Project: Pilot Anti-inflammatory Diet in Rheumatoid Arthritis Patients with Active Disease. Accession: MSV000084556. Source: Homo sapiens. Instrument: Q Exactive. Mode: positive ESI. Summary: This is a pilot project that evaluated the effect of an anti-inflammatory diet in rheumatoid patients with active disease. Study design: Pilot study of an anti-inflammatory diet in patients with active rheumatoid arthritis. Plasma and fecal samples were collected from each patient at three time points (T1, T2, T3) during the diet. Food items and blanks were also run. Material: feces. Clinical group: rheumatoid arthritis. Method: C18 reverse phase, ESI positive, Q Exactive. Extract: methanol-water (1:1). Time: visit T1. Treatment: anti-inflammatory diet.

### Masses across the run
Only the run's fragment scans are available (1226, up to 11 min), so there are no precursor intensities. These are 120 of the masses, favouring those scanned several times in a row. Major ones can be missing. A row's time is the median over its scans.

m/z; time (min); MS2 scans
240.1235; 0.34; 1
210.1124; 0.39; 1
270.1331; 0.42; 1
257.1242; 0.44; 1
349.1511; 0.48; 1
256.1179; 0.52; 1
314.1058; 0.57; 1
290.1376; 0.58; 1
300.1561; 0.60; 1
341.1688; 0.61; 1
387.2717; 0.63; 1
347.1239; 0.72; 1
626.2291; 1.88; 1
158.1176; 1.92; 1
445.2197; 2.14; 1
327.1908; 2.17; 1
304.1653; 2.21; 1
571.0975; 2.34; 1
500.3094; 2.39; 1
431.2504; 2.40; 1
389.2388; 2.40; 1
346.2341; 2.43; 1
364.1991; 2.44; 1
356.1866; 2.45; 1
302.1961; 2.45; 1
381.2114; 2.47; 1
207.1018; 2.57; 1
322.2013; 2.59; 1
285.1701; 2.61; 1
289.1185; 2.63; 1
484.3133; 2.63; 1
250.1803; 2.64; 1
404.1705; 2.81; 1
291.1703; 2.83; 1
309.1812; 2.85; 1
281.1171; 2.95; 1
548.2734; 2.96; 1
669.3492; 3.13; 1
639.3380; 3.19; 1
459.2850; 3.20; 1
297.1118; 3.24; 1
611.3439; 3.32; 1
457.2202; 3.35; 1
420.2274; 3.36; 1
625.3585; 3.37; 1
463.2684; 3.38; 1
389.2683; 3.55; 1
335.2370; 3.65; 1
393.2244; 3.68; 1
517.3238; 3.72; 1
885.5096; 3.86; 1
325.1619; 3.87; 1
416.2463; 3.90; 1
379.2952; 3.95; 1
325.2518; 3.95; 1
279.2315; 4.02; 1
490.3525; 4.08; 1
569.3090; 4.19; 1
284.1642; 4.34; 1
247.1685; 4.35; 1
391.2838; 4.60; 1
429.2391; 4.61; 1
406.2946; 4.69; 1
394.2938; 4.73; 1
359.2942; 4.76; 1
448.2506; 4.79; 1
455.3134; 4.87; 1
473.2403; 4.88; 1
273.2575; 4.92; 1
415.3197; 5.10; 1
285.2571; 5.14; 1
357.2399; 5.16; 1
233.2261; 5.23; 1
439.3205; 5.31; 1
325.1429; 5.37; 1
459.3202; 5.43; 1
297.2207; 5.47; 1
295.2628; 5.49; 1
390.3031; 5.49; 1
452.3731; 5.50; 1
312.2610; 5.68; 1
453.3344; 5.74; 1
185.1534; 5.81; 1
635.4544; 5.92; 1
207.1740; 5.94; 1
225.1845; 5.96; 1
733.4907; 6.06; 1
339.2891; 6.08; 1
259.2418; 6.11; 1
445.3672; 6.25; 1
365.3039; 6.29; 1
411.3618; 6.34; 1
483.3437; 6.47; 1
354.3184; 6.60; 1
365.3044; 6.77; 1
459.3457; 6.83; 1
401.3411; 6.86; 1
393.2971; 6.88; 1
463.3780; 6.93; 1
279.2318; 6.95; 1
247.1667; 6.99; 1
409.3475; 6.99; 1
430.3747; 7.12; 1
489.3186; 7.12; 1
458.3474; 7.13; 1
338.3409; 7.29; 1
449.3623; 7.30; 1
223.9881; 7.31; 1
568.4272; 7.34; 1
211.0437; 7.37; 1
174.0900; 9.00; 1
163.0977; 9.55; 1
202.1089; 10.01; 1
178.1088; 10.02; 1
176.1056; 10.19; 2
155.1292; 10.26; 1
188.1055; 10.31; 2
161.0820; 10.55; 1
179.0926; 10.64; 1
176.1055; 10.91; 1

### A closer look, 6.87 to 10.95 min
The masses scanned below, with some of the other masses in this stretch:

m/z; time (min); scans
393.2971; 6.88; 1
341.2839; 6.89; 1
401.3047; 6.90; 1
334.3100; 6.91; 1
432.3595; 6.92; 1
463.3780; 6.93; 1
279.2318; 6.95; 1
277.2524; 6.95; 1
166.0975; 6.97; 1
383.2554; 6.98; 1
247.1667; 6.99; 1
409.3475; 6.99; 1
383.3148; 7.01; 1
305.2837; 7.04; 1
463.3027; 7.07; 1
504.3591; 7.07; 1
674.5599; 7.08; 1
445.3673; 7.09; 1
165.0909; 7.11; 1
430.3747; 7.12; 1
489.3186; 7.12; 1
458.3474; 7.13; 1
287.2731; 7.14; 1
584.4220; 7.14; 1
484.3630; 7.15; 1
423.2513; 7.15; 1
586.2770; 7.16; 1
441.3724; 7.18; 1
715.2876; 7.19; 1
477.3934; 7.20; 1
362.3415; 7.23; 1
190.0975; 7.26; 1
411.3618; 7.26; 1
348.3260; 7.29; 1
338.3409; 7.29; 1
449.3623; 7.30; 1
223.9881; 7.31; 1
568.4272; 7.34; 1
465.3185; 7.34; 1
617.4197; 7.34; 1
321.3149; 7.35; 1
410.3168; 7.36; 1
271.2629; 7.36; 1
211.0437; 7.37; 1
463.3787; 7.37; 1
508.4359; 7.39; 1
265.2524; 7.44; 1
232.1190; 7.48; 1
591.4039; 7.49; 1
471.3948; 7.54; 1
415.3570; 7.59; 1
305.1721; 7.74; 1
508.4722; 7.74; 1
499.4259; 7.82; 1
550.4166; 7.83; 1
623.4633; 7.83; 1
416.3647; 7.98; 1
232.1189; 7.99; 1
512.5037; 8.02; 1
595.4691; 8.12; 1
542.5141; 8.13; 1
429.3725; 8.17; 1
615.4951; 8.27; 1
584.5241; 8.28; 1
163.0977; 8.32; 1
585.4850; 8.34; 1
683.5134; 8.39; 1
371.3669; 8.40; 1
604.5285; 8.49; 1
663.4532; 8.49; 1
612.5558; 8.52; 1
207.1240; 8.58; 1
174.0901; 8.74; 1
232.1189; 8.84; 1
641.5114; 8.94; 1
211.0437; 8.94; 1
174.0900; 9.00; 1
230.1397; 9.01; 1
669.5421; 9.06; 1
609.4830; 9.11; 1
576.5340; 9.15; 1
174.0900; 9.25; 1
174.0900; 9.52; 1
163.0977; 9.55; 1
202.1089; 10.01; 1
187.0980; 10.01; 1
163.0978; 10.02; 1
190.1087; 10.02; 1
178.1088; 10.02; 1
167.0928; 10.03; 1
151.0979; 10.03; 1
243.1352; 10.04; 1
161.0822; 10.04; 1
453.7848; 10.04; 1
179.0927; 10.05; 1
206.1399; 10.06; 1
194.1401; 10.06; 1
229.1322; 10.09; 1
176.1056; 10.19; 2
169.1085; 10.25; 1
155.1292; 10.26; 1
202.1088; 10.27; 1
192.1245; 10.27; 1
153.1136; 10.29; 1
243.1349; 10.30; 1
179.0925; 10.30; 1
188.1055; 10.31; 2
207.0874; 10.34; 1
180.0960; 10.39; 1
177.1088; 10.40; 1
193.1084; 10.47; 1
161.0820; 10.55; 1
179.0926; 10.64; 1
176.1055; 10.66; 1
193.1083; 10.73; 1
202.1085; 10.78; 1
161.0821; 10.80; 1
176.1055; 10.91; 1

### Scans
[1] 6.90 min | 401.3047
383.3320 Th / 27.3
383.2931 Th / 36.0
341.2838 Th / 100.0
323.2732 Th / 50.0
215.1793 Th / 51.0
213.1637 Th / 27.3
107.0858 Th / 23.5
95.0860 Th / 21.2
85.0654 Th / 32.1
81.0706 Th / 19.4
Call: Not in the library, but it fragments like Pregnenolone acetate (CC(=O)OC1CCC2(C)C(=CCC3C2CCC2(C)C(C(C)=O)CCC32)C1) offset by +42.0470 = +C3H6. 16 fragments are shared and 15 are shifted. That gives C26H40O3 ([M+H]+). The formula is firmer than the structure.
Fragment ions:
- m/z 81.0706 C6H9+
- m/z 85.0654 C5H9O+
- m/z 95.0860 C7H11+
- m/z 107.0858 C8H11+
- m/z 213.1637 C16H21+
- m/z 215.1793 C16H23+
- m/z 323.2732 C24H35+
- m/z 341.2838 C24H37O+

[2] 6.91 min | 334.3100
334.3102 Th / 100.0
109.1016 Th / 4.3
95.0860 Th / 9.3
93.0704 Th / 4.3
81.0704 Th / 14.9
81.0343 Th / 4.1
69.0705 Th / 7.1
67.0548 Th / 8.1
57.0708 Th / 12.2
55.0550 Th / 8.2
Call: Composition C22H40NO+; not identified further. Class: Fatty Acyls.
Fragment ions:
- m/z 55.0550 C4H7+
- m/z 57.0708 C4H9+
- m/z 67.0548 C5H7+
- m/z 69.0705 C5H9+
- m/z 81.0343 C5H5O+
- m/z 81.0704 C6H9+
- m/z 93.0704 C7H9+
- m/z 95.0860 C7H11+
- m/z 109.1016 C8H13+
- m/z 334.3102 C22H40NO+ (precursor)

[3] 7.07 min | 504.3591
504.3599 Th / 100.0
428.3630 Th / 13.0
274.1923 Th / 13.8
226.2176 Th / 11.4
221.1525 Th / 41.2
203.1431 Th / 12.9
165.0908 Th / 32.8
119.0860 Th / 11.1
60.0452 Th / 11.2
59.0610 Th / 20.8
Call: Small ions: 119.0860 C9H11+, 59.0610 C2H7N2+. No confident formula. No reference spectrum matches.

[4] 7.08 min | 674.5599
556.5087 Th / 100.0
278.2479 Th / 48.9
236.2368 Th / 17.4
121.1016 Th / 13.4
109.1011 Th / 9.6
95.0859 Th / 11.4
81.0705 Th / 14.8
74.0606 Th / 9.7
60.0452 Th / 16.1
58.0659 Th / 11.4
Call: Small ions: 121.1016 C9H13+, 109.1011 C8H13+, 95.0859 C7H11+, 81.0705 C6H9+, 74.0606 C3H8NO+, 58.0659 C3H8N+. No confident formula. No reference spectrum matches.

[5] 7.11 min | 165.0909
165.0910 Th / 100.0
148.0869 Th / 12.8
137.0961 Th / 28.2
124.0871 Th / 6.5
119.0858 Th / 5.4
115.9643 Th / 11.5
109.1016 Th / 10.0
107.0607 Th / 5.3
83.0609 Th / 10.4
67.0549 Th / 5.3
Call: Composition C10H13O2+; not identified further. May be an in-source fragment.

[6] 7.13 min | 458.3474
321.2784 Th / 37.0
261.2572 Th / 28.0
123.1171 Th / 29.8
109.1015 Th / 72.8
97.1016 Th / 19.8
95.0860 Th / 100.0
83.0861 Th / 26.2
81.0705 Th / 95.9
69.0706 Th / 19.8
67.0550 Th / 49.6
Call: C25H48NO6+; most likely C25H44O6 as [M+NH4]+. No structure assigned.
Fragment ions:
- m/z 67.0550 C5H7+
- m/z 69.0706 C5H9+
- m/z 81.0705 C6H9+
- m/z 83.0861 C6H11+
- m/z 95.0860 C7H11+
- m/z 97.1016 C7H13+
- m/z 109.1015 C8H13+
- m/z 123.1171 C9H15+
- m/z 261.2572 C19H33+
- m/z 321.2784 C21H37O2+

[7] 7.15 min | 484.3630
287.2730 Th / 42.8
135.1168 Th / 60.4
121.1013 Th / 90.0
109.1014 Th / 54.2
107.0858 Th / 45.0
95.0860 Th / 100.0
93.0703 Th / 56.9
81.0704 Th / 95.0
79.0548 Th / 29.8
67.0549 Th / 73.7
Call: C27H50NO6+; most likely C27H46O6 as [M+NH4]+. No structure assigned.
Structure candidates for C27H46O6 [M+NH4]+, most likely first:
- CCCCCC=CCC=CCCCCCCCC(CC(COC(C)=O)OC(C)=O)OC(C)=O (in silico) (6%)
- CC(=O)OCCC(CCCC1(C)C(C)CCC2(C)C(COC(C)=O)CCCC12)COC(C)=O (in silico) (3%)
- something else (91%)
Fragment ions:
- m/z 67.0549 C5H7+
- m/z 79.0548 C6H7+
- m/z 81.0704 C6H9+
- m/z 93.0703 C7H9+
- m/z 95.0860 C7H11+
- m/z 107.0858 C8H11+
- m/z 109.1014 C8H13+
- m/z 121.1013 C9H13+
- m/z 135.1168 C10H15+
- m/z 287.2730 C21H35+

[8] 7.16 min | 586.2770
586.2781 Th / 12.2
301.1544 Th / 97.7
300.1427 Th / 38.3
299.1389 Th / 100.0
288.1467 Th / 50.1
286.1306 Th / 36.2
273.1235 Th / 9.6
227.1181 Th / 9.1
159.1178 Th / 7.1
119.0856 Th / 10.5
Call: Small ions: 119.0856 C9H11+. No confident formula. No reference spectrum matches.

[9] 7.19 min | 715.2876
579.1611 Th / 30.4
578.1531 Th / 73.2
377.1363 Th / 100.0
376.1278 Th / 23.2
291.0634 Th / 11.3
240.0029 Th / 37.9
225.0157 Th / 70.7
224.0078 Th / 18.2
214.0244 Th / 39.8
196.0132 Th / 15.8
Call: Best ion formula, uncertain: C42H44NaO9+. Another ion of the same compound would help confirm this.
Fragment ions:
- m/z 214.0244 C10H7NaO4+•
- m/z 225.0157 C11H6NaO4+
- m/z 291.0634 C16H12NaO4+
- m/z 376.1278 C21H21NaO5+•
- m/z 377.1363 C21H22NaO5+
- m/z 578.1531 C32H27NaO9+•
- m/z 579.1611 C32H28NaO9+

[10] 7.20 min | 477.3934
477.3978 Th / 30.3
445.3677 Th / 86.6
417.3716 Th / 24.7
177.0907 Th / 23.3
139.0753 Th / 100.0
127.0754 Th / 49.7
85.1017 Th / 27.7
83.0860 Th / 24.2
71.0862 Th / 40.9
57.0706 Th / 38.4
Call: Composition C30H53O4+; not identified further.
Fragment ions:
- m/z 57.0706 C4H9+
- m/z 71.0862 C5H11+
- m/z 83.0860 C6H11+
- m/z 85.1017 C6H13+
- m/z 127.0754 C7H11O2+
- m/z 139.0753 C8H11O2+
- m/z 177.0907 C11H13O2+
- m/z 417.3716 C28H49O2+
- m/z 445.3677 C29H49O3+
- m/z 477.3978 C30H53O4+ (precursor)

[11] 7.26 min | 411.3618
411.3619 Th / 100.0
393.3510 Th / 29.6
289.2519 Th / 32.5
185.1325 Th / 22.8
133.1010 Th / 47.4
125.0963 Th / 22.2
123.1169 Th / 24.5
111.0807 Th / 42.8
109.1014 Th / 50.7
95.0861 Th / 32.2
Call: Composition C29H47O+; not identified further.
Fragment ions:
- m/z 95.0861 C7H11+
- m/z 109.1014 C8H13+
- m/z 111.0807 C7H11O+
- m/z 123.1169 C9H15+
- m/z 125.0963 C8H13O+
- m/z 133.1010 C10H13+
- m/z 185.1325 C14H17+
- m/z 289.2519 C20H33O+
- m/z 393.3510 C29H45+
- m/z 411.3619 C29H47O+ (precursor)

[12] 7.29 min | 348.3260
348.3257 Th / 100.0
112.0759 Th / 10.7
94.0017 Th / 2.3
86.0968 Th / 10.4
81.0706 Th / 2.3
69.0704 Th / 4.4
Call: Composition C23H42NO+; not identified further.
Fragment ions:
- m/z 69.0704 C5H9+
- m/z 81.0706 C6H9+
- m/z 86.0968 C5H12N+
- m/z 112.0759 C6H10NO+
- m/z 348.3257 C23H42NO+ (precursor)

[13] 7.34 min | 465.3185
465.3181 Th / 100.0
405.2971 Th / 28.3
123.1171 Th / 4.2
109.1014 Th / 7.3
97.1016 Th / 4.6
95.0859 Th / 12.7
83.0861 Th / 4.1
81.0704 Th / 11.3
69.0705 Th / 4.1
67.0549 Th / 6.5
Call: C25H46NaO6+; most likely C25H46O6 as [M+Na]+. No structure assigned.
Structure candidates for C25H46O6 [M+Na]+, most likely first:
- CCCCCCCCCCCCCCCCC(OC(C)=O)C(COC(C)=O)OC(C)=O (in silico) (9%)
- something else (91%)
Fragment ions:
- m/z 67.0549 C5H7+
- m/z 69.0705 C5H9+
- m/z 81.0704 C6H9+
- m/z 83.0861 C6H11+
- m/z 95.0859 C7H11+
- m/z 97.1016 C7H13+
- m/z 109.1014 C8H13+
- m/z 123.1171 C9H15+
- m/z 405.2971 C23H42NaO4+
- m/z 465.3181 C25H46NaO6+ (precursor)

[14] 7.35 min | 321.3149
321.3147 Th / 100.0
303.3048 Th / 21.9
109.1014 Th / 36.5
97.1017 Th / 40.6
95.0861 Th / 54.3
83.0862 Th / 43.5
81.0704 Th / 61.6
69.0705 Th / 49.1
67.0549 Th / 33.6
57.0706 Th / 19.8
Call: Composition C22H41O+; not identified further.
Fragment ions:
- m/z 57.0706 C4H9+
- m/z 67.0549 C5H7+
- m/z 69.0705 C5H9+
- m/z 81.0704 C6H9+
- m/z 83.0862 C6H11+
- m/z 95.0861 C7H11+
- m/z 97.1017 C7H13+
- m/z 109.1014 C8H13+
- m/z 303.3048 C22H39+
- m/z 321.3147 C22H41O+ (precursor)

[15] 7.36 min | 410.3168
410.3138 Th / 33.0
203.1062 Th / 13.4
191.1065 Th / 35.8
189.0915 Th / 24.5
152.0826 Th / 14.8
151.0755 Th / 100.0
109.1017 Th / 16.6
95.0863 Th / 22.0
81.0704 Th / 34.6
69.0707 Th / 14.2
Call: Small ions: 109.1017 C8H13+, 95.0863 C7H11+, 81.0704 C6H9+. No confident formula. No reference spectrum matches.

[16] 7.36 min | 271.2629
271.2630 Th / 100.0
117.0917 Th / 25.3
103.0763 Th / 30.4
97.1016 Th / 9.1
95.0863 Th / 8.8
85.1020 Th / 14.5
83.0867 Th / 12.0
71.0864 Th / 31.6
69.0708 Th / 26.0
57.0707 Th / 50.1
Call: C17H35O2+; most likely C17H34O2 as [M+H]+. No structure assigned. Class: Fatty Acyls.
Structure candidates for C17H34O2 [M+H]+, most likely first:
- Methyl hexadecanoate, CCCCCCCCCCCCCCCC(=O)OC (37%)
- something else (63%)
Fragment ions:
- m/z 57.0707 C4H9+
- m/z 69.0708 C5H9+
- m/z 71.0864 C5H11+
- m/z 85.1020 C6H13+
- m/z 95.0863 C7H11+
- m/z 97.1016 C7H13+
- m/z 103.0763 C5H11O2+
- m/z 117.0917 C6H13O2+
- m/z 271.2630 C17H35O2+ (precursor)

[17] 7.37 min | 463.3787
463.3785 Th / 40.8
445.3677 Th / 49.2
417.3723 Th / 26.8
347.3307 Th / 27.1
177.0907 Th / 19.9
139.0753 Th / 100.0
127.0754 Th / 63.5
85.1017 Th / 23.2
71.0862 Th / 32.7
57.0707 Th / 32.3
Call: Composition C29H51O4+; not identified further.
Fragment ions:
- m/z 57.0707 C4H9+
- m/z 71.0862 C5H11+
- m/z 85.1017 C6H13+
- m/z 127.0754 C7H11O2+
- m/z 139.0753 C8H11O2+
- m/z 177.0907 C11H13O2+
- m/z 347.3307 C24H43O+
- m/z 417.3723 C28H49O2+
- m/z 445.3677 C29H49O3+
- m/z 463.3785 C29H51O4+ (precursor)

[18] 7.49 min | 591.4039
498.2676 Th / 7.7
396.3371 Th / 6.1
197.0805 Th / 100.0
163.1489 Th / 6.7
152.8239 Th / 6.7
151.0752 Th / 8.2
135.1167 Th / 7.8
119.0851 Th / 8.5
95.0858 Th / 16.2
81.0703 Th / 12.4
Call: Candidate ion formulas, none certain: C38H55O5+, score 0.78. Under C38H55O5+: assigned product ions: 197.0805 C10H13O4+, 163.1489 C12H19+, 151.0752 C9H11O2+, 135.1167 C10H15+, 119.0851 C9H11+, 95.0858 C7H11+, 81.0703 C6H9+. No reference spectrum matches.

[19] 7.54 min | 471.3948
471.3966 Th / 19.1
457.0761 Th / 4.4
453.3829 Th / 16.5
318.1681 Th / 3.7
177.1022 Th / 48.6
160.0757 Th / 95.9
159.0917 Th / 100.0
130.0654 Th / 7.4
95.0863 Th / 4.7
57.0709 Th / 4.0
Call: C30H50N2O2, [M+H]+: N-arachinoyl-5-hydroxytryptamide or an isomer (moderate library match). c1(O)ccc2[nH]cc(CCNC(=O)CCCCCCCCCCCCCCCCCCC)c2c1 Chain isomers are possible.
Fragment ions:
- m/z 57.0709 C4H9+
- m/z 95.0863 C7H11+
- m/z 130.0654 C9H8N+
- m/z 159.0917 C10H11N2+
- m/z 160.0757 C10H10NO+
- m/z 177.1022 C10H13N2O+
- m/z 453.3829 C30H49N2O+
- m/z 471.3966 C30H51N2O2+ (precursor)

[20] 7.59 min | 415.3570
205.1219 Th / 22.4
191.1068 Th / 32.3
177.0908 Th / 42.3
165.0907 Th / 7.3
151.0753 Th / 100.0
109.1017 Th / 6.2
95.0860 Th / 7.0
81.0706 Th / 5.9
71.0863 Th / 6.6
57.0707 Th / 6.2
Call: Best ion formula, uncertain: C28H47O2+.
Fragment ions:
- m/z 57.0707 C4H9+
- m/z 71.0863 C5H11+
- m/z 81.0706 C6H9+
- m/z 95.0860 C7H11+
- m/z 109.1017 C8H13+
- m/z 151.0753 C9H11O2+
- m/z 165.0907 C10H13O2+
- m/z 177.0908 C11H13O2+
- m/z 191.1068 C12H15O2+
- m/z 205.1219 C13H17O2+

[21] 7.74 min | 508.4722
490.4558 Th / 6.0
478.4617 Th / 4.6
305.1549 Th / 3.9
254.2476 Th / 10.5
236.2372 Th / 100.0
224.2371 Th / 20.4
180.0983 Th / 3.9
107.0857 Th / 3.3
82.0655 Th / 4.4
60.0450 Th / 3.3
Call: Composition C32H62NO3+; not identified further.
Fragment ions:
- m/z 82.0655 C5H8N+
- m/z 224.2371 C15H30N+
- m/z 236.2372 C16H30N+
- m/z 254.2476 C16H32NO+
- m/z 478.4617 C31H60NO2+

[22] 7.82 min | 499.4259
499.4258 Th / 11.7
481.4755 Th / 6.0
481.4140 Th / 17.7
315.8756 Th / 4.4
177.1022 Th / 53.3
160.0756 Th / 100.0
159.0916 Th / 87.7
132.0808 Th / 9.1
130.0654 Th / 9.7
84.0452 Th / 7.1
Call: Neutral formula C32H54N2O2 ([M+H]+); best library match N-behenoyl-5-hydroxytryptamide, SMILES CCCCCCCCCCCCCCCCCCCCCC(=O)NCCc1c[nH]c2ccc(O)cc12. Chain isomers are possible.
Fragment ions:
- m/z 84.0452 C4H6NO+
- m/z 130.0654 C9H8N+
- m/z 132.0808 C9H10N+
- m/z 159.0916 C10H11N2+
- m/z 160.0756 C10H10NO+
- m/z 177.1022 C10H13N2O+
- m/z 481.4140 C32H53N2O+
- m/z 499.4258 C32H55N2O2+ (precursor)

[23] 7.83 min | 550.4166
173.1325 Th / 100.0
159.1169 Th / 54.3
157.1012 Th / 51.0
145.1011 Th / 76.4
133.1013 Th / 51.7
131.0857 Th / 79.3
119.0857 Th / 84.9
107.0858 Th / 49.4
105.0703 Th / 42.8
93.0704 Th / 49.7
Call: Small ions: 173.1325 C13H17+, 159.1169 C12H15+, 157.1012 C12H13+, 145.1011 C11H13+, 133.1013 C10H13+, 131.0857 C10H11+, 119.0857 C9H11+, 107.0858 C8H11+, 105.0703 C8H9+, 93.0704 C7H9+. No confident formula. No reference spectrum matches.

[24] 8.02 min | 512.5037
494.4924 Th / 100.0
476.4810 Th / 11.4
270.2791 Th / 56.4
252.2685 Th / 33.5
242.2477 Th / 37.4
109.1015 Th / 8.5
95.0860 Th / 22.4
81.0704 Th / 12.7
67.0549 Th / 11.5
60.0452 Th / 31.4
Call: C32H66NO3+; most likely C32H65NO3 as [M+H]+. No structure assigned.
Fragment ions:
- m/z 60.0452 C2H6NO+
- m/z 67.0549 C5H7+
- m/z 81.0704 C6H9+
- m/z 95.0860 C7H11+
- m/z 109.1015 C8H13+
- m/z 242.2477 C15H32NO+
- m/z 252.2685 C17H34N+
- m/z 270.2791 C17H36NO+
- m/z 494.4924 C32H64NO2+

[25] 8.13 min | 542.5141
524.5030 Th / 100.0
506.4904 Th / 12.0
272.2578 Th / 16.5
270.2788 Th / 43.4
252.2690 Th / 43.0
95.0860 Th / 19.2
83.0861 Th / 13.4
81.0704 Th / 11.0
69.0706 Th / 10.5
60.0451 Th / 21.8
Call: C33H68NO4+; most likely C33H67NO4 as [M+H]+. No structure assigned. Class: Sphingolipids.
Fragment ions:
- m/z 60.0451 C2H6NO+
- m/z 69.0706 C5H9+
- m/z 81.0704 C6H9+
- m/z 83.0861 C6H11+
- m/z 95.0860 C7H11+
- m/z 252.2690 C17H34N+
- m/z 270.2788 C17H36NO+
- m/z 272.2578 C16H34NO2+
- m/z 524.5030 C33H66NO3+

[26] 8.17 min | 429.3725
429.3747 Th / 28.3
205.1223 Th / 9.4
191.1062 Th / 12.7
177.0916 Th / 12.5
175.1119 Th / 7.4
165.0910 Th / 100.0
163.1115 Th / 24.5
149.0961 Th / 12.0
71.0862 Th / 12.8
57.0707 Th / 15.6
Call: Composition C29H49O2+; not identified further. Class: Prenol lipids.
Structure candidates, most likely first:
- Cc1c(C)c2c(c(C)c1O)C=CC(C)(CCCC(C)CCCC(C)CCCC(C)C)O2 as [M+H]+ (12%)
- Tocopherylquinone, CC1=C(C)C(=O)C(CCC(C)(O)CCCC(C)CCCC(C)CCCC(C)C)=C(C)C1=O as [M+H-H2O]+ (9%)
- Cc1c(C)c2c(c(C)c1O)CCC(C)(CCCC(C)CCCC(C)CCCC(C)(C)O)O2 as [M+H-H2O]+ (4%)
- 13-hydroxy-alpha-tocopherol, Cc1c(C)c2c(c(C)c1O)CCC(C)(CCCC(C)CCCC(C)CCCC(C)CO)O2 as [M+H-H2O]+ (3%)
- something else (72%)
Fragment ions:
- m/z 57.0707 C4H9+
- m/z 71.0862 C5H11+
- m/z 149.0961 C10H13O+
- m/z 163.1115 C11H15O+
- m/z 165.0910 C10H13O2+
- m/z 175.1119 C12H15O+
- m/z 177.0916 C11H13O2+
- m/z 191.1062 C12H15O2+
- m/z 205.1223 C13H17O2+
- m/z 429.3747 C29H49O2+ (precursor)

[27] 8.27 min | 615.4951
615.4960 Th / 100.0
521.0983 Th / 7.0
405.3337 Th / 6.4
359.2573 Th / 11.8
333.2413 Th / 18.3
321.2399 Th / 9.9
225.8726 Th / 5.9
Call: Best ion formula, uncertain: C37H68NaO5+.
Fragment ions:
- m/z 321.2399 C18H34NaO3+
- m/z 333.2413 C19H34NaO3+
- m/z 359.2573 C21H36NaO3+
- m/z 405.3337 C24H46NaO3+
- m/z 615.4960 C37H68NaO5+ (precursor)

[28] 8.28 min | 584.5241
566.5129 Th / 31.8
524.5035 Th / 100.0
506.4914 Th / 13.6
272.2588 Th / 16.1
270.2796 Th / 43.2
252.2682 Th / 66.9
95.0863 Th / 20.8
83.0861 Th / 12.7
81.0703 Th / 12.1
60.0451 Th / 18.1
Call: C35H70NO5+; most likely C35H69NO5 as [M+H]+. No structure assigned.
Fragment ions:
- m/z 60.0451 C2H6NO+
- m/z 81.0703 C6H9+
- m/z 83.0861 C6H11+
- m/z 95.0863 C7H11+
- m/z 252.2682 C17H34N+
- m/z 270.2796 C17H36NO+
- m/z 272.2588 C16H34NO2+
- m/z 524.5035 C33H66NO3+
- m/z 566.5129 C35H68NO4+

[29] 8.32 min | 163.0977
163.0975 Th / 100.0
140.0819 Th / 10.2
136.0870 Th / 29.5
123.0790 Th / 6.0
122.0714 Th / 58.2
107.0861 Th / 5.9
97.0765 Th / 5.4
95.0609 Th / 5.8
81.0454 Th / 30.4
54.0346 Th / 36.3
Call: Composition C8H11N4+; not identified further.
Fragment ions:
- m/z 54.0346 C3H4N+
- m/z 81.0454 C4H5N2+
- m/z 95.0609 C5H7N2+
- m/z 97.0765 C5H9N2+
- m/z 122.0714 C6H8N3+
- m/z 123.0790 C6H9N3+•
- m/z 136.0870 C7H10N3+
- m/z 163.0975 C8H11N4+ (precursor)

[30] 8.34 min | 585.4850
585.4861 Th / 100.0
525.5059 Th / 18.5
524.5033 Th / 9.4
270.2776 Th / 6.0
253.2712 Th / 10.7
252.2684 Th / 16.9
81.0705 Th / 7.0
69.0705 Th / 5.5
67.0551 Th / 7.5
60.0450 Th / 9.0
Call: Small ions: 81.0705 C6H9+, 69.0705 C5H9+, 60.0450 C2H6NO+. No confident formula. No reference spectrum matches.

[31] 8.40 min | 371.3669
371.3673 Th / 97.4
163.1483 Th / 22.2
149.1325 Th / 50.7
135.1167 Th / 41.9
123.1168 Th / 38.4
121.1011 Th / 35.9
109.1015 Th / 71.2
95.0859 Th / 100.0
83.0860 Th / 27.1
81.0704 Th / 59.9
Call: Composition C27H47+; not identified further. Class: Steroids and steroid derivatives.
Fragment ions:
- m/z 81.0704 C6H9+
- m/z 83.0860 C6H11+
- m/z 95.0859 C7H11+
- m/z 109.1015 C8H13+
- m/z 121.1011 C9H13+
- m/z 123.1168 C9H15+
- m/z 135.1167 C10H15+
- m/z 149.1325 C11H17+
- m/z 163.1483 C12H19+
- m/z 371.3673 C27H47+ (precursor)

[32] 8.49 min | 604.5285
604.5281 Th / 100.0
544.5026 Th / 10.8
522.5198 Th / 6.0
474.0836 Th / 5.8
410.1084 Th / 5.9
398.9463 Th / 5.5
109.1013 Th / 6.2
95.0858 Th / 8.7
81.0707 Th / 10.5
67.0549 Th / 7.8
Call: Composition C38H70NO4+; not identified further. A better scan would help confirm this.

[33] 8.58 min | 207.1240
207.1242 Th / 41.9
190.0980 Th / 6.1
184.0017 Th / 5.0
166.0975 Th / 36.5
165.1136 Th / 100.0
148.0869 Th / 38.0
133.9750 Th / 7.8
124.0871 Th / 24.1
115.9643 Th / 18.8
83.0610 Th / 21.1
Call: Composition C10H15N4O+; not identified further.
Fragment ions:
- m/z 83.0610 C4H7N2+
- m/z 124.0871 C6H10N3+
- m/z 148.0869 C8H10N3+
- m/z 165.1136 C8H13N4+
- m/z 166.0975 C8H12N3O+
- m/z 190.0980 C10H12N3O+
- m/z 207.1242 C10H15N4O+ (precursor)

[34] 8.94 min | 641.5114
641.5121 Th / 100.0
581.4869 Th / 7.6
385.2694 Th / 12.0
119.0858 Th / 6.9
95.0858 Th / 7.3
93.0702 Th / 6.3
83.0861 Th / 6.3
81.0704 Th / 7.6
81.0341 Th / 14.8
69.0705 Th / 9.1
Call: Small ions: 119.0858 C9H11+, 95.0858 C7H11+, 93.0702 C7H9+, 83.0861 C6H11+, 81.0704 C6H9+, 81.0341 C5H5O+, 69.0705 C5H9+. No confident formula. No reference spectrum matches.

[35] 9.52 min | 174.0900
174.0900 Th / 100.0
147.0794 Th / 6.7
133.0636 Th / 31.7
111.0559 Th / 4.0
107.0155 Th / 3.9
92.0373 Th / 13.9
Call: Precursor loses HCN to 147.0794. No confident formula. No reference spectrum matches.

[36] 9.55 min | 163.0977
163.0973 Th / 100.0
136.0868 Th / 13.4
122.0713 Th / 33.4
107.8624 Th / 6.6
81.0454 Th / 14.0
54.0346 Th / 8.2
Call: Composition C8H11N4+; not identified further.
Fragment ions:
- m/z 54.0346 C3H4N+
- m/z 81.0454 C4H5N2+
- m/z 122.0713 C6H8N3+
- m/z 136.0868 C7H10N3+
- m/z 163.0973 C8H11N4+ (precursor)

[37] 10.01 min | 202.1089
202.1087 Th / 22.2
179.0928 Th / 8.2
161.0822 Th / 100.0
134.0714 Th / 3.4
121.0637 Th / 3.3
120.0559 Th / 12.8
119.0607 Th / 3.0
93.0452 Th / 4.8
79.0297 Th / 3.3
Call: Composition C10H12N5+; not identified further.
Fragment ions:
- m/z 93.0452 C5H5N2+
- m/z 120.0559 C6H6N3+
- m/z 161.0822 C8H9N4+
- m/z 202.1087 C10H12N5+ (precursor)

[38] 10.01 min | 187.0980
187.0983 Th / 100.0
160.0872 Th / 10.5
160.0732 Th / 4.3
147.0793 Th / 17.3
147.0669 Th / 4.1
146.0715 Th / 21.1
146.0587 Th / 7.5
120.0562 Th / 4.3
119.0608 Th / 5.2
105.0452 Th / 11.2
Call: Composition C10H11N4+; not identified further.
Fragment ions:
- m/z 105.0452 C6H5N2+
- m/z 119.0608 C7H7N2+
- m/z 120.0562 C6H6N3+
- m/z 146.0587 C7H6N4+•
- m/z 146.0715 C8H8N3+
- m/z 147.0669 C7H7N4+
- m/z 147.0793 C8H9N3+•
- m/z 160.0872 C9H10N3+
- m/z 187.0983 C10H11N4+ (precursor)

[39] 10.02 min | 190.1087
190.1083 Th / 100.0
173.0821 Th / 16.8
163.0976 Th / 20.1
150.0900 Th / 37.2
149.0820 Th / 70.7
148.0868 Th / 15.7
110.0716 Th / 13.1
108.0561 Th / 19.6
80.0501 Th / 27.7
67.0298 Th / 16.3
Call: Composition C9H12N5+; not identified further.
Fragment ions:
- m/z 67.0298 C3H3N2+
- m/z 80.0501 C5H6N+
- m/z 108.0561 C5H6N3+
- m/z 110.0716 C5H8N3+
- m/z 148.0868 C8H10N3+
- m/z 149.0820 C7H9N4+
- m/z 150.0900 C7H10N4+•
- m/z 163.0976 C8H11N4+
- m/z 173.0821 C9H9N4+
- m/z 190.1083 C9H12N5+ (precursor)

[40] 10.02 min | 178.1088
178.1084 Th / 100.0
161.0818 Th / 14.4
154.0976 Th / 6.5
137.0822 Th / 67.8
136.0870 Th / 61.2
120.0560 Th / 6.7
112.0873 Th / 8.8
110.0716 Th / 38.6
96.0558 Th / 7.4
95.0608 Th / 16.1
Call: Composition C8H12N5+; not identified further.
Fragment ions:
- m/z 95.0608 C5H7N2+
- m/z 96.0558 C4H6N3+
- m/z 110.0716 C5H8N3+
- m/z 112.0873 C5H10N3+
- m/z 120.0560 C6H6N3+
- m/z 136.0870 C7H10N3+
- m/z 137.0822 C6H9N4+
- m/z 161.0818 C8H9N4+
- m/z 178.1084 C8H12N5+ (precursor)

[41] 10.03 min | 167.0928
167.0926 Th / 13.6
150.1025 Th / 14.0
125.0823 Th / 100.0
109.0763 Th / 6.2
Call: C7H11N4O+; most likely C7H10N4O as [M+H]+. No structure assigned.
Structure candidates for C7H10N4O [M+H]+, most likely first:
- CC(=O)Nc1nc(C)nc(C)n1 (in silico) (6%)
- CC(=O)Nc1nnc(C)c(C)n1 (in silico) (5%)
- N-[6-(methylamino)pyrimidin-4-yl]acetamide, CNc1cc(NC(C)=O)ncn1 (4%)
- something else (85%)
Fragment ions:
- m/z 109.0763 C6H9N2+
- m/z 125.0823 C5H9N4+
- m/z 167.0926 C7H11N4O+ (precursor)

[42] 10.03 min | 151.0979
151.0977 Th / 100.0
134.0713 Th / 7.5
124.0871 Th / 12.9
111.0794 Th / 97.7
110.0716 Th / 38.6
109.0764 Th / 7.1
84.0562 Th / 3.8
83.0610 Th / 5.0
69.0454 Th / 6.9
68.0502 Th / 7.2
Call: Composition C7H11N4+; not identified further.
Fragment ions:
- m/z 68.0502 C4H6N+
- m/z 69.0454 C3H5N2+
- m/z 83.0610 C4H7N2+
- m/z 109.0764 C6H9N2+
- m/z 110.0716 C5H8N3+
- m/z 124.0871 C6H10N3+
- m/z 134.0713 C7H8N3+
- m/z 151.0977 C7H11N4+ (precursor)

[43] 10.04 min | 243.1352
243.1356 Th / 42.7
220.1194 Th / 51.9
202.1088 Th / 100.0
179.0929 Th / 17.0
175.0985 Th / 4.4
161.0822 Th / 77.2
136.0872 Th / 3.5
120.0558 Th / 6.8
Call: Composition C12H15N6+; not identified further. Another ion of the same compound would help confirm this.
Fragment ions:
- m/z 120.0558 C6H6N3+
- m/z 161.0822 C8H9N4+
- m/z 175.0985 C9H11N4+
- m/z 202.1088 C10H12N5+
- m/z 243.1356 C12H15N6+ (precursor)

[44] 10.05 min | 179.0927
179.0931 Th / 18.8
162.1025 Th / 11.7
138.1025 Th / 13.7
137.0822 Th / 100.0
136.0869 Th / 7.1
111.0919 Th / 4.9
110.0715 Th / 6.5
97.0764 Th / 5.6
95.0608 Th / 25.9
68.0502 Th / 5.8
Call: Composition C8H11N4O+; not identified further.
Fragment ions:
- m/z 68.0502 C4H6N+
- m/z 95.0608 C5H7N2+
- m/z 97.0764 C5H9N2+
- m/z 110.0715 C5H8N3+
- m/z 111.0919 C6H11N2+
- m/z 136.0869 C7H10N3+
- m/z 137.0822 C6H9N4+
- m/z 179.0931 C8H11N4O+ (precursor)

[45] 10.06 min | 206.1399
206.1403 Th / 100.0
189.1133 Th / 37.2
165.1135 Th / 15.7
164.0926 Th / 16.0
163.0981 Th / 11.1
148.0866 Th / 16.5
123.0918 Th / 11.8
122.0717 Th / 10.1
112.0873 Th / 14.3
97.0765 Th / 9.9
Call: Composition C10H16N5+; not identified further.
Fragment ions:
- m/z 97.0765 C5H9N2+
- m/z 112.0873 C5H10N3+
- m/z 122.0717 C6H8N3+
- m/z 123.0918 C7H11N2+
- m/z 148.0866 C8H10N3+
- m/z 163.0981 C8H11N4+
- m/z 164.0926 C7H10N5+
- m/z 165.1135 C8H13N4+
- m/z 189.1133 C10H13N4+
- m/z 206.1403 C10H16N5+ (precursor)

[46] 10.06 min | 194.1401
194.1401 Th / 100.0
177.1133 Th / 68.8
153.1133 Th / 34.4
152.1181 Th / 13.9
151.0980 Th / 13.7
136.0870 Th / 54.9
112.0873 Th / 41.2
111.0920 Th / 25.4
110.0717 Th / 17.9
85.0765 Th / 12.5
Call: Composition C9H16N5+; not identified further.
Fragment ions:
- m/z 85.0765 C4H9N2+
- m/z 110.0717 C5H8N3+
- m/z 111.0920 C6H11N2+
- m/z 112.0873 C5H10N3+
- m/z 136.0870 C7H10N3+
- m/z 151.0980 C7H11N4+
- m/z 152.1181 C8H14N3+
- m/z 153.1133 C7H13N4+
- m/z 194.1401 C9H16N5+ (precursor)

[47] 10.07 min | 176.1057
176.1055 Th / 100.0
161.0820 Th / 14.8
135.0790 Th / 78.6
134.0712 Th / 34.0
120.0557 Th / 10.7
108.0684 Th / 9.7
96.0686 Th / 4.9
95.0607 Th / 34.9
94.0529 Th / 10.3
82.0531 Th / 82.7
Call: Small ions: 134.0712 C7H8N3+, 120.0557 C6H6N3+. No confident formula. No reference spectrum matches.

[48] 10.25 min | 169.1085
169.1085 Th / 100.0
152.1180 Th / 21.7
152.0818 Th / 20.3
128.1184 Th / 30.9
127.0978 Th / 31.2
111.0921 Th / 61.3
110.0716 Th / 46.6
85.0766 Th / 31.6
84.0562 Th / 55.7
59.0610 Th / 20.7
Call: Composition C7H13N4O+; not identified further.
Fragment ions:
- m/z 59.0610 C2H7N2+
- m/z 84.0562 C3H6N3+
- m/z 85.0766 C4H9N2+
- m/z 110.0716 C5H8N3+
- m/z 111.0921 C6H11N2+
- m/z 127.0978 C5H11N4+
- m/z 152.0818 C7H10N3O+
- m/z 169.1085 C7H13N4O+ (precursor)

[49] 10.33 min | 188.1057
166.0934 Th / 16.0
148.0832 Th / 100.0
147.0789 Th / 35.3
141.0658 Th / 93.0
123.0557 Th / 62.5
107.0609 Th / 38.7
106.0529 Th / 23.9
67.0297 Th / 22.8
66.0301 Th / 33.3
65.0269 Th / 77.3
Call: No confident formula. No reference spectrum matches.

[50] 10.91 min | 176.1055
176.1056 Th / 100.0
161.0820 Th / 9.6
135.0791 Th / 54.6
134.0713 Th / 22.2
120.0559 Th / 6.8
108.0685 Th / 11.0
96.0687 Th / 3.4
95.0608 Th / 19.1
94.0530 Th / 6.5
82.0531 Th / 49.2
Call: Small ions: 134.0713 C7H8N3+, 120.0559 C6H6N3+. No confident formula. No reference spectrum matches.

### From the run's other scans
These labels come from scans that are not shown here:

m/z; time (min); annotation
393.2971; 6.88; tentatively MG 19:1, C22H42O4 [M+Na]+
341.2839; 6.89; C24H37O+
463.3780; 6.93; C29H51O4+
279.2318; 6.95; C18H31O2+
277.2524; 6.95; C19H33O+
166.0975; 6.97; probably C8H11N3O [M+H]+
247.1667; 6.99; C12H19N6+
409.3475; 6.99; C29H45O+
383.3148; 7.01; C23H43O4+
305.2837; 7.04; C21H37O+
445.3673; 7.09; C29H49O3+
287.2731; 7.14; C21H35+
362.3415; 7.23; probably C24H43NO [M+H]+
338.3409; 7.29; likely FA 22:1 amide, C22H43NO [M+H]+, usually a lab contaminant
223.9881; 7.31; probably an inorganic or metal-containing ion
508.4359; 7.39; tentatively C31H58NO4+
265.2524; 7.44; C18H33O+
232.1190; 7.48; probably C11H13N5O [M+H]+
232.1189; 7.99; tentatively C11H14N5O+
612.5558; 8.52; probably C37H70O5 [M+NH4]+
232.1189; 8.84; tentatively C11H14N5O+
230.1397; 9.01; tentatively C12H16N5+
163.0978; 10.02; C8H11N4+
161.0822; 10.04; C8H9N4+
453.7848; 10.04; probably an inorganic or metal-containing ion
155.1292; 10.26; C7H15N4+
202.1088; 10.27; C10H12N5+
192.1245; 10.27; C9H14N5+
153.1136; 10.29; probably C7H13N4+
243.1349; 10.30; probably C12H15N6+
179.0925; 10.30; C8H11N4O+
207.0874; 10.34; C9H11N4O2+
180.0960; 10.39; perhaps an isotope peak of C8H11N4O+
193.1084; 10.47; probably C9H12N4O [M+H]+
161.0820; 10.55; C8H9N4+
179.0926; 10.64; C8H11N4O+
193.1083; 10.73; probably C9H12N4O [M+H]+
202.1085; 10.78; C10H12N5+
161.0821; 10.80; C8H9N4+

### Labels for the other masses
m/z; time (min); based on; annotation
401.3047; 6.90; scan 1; probably C26H40O3 [M+H]+
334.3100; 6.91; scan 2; C22H40NO+
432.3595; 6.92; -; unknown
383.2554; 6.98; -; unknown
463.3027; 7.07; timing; probably [M+Na]+ of the molecule that gives 458.3474 (C25H44O6)
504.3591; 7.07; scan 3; unknown
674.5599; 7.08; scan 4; unknown
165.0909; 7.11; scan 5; probably C10H13O2+
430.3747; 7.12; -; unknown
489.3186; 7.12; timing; probably [M+Na]+ of the molecule that gives 484.3630 (C27H46O6)
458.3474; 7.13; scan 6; probably C25H44O6 [M+NH4]+
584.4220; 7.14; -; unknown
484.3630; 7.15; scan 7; probably C27H46O6 [M+NH4]+
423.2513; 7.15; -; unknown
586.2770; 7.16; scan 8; unknown
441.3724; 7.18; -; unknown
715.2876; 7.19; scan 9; tentatively C42H44NaO9+
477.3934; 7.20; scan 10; C30H53O4+
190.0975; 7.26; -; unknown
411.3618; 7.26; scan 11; C29H47O+
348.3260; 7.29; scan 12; C23H42NO+
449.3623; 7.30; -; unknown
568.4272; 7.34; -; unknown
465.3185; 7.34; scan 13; probably C25H46O6 [M+Na]+
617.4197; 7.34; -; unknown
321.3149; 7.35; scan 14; C22H41O+
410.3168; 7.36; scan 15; unknown
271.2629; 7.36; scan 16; probably C17H34O2 [M+H]+
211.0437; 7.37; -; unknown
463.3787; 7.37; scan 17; C29H51O4+
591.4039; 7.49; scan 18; unknown
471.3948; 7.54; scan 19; tentatively N-arachinoyl-5-hydroxytryptamide or an isomer, C30H50N2O2 [M+H]+
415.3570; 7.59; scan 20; tentatively C28H47O2+
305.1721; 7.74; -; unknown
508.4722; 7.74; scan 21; C32H62NO3+
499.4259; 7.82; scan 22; putatively N-behenoyl-5-hydroxytryptamide or an isomer, C32H54N2O2 [M+H]+
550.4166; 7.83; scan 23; unknown
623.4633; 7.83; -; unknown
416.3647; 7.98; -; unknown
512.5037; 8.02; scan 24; probably C32H65NO3 [M+H]+
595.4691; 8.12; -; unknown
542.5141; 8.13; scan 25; probably C33H67NO4 [M+H]+
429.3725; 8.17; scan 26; C29H49O2+
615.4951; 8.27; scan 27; tentatively C37H68NaO5+
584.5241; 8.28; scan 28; probably C35H69NO5 [M+H]+
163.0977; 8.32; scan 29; C8H11N4+
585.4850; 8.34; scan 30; unknown
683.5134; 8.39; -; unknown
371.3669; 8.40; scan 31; C27H47+
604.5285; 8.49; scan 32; probably C38H70NO4+
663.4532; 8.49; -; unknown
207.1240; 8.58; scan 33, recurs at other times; C10H15N4O+ (perhaps background, or a peak's tail)
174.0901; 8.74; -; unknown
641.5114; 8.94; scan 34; unknown
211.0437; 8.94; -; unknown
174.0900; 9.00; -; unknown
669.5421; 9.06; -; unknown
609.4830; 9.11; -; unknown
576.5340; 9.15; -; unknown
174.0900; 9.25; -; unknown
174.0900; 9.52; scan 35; unknown
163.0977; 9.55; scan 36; C8H11N4+
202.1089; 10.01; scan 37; C10H12N5+
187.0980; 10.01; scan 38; C10H11N4+
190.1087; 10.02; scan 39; C9H12N5+
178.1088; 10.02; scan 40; C8H12N5+
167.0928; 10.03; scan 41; probably C7H10N4O [M+H]+
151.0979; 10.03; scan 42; C7H11N4+
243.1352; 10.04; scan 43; probably C12H15N6+
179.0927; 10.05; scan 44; C8H11N4O+
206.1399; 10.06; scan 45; C10H16N5+
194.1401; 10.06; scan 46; C9H16N5+
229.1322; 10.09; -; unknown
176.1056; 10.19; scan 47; unknown
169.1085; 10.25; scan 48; C7H13N4O+
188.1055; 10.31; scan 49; unknown
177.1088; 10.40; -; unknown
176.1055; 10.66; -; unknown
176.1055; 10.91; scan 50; unknown

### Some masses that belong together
- At 7.13 min, 2 masses probably come from one molecule, C25H44O6: 458.3474 [M+NH4]+ and 463.3027 [M+Na]+.
- At 7.15 min, 2 masses probably come from one molecule, C27H46O6: 484.3630 [M+NH4]+ and 489.3186 [M+Na]+.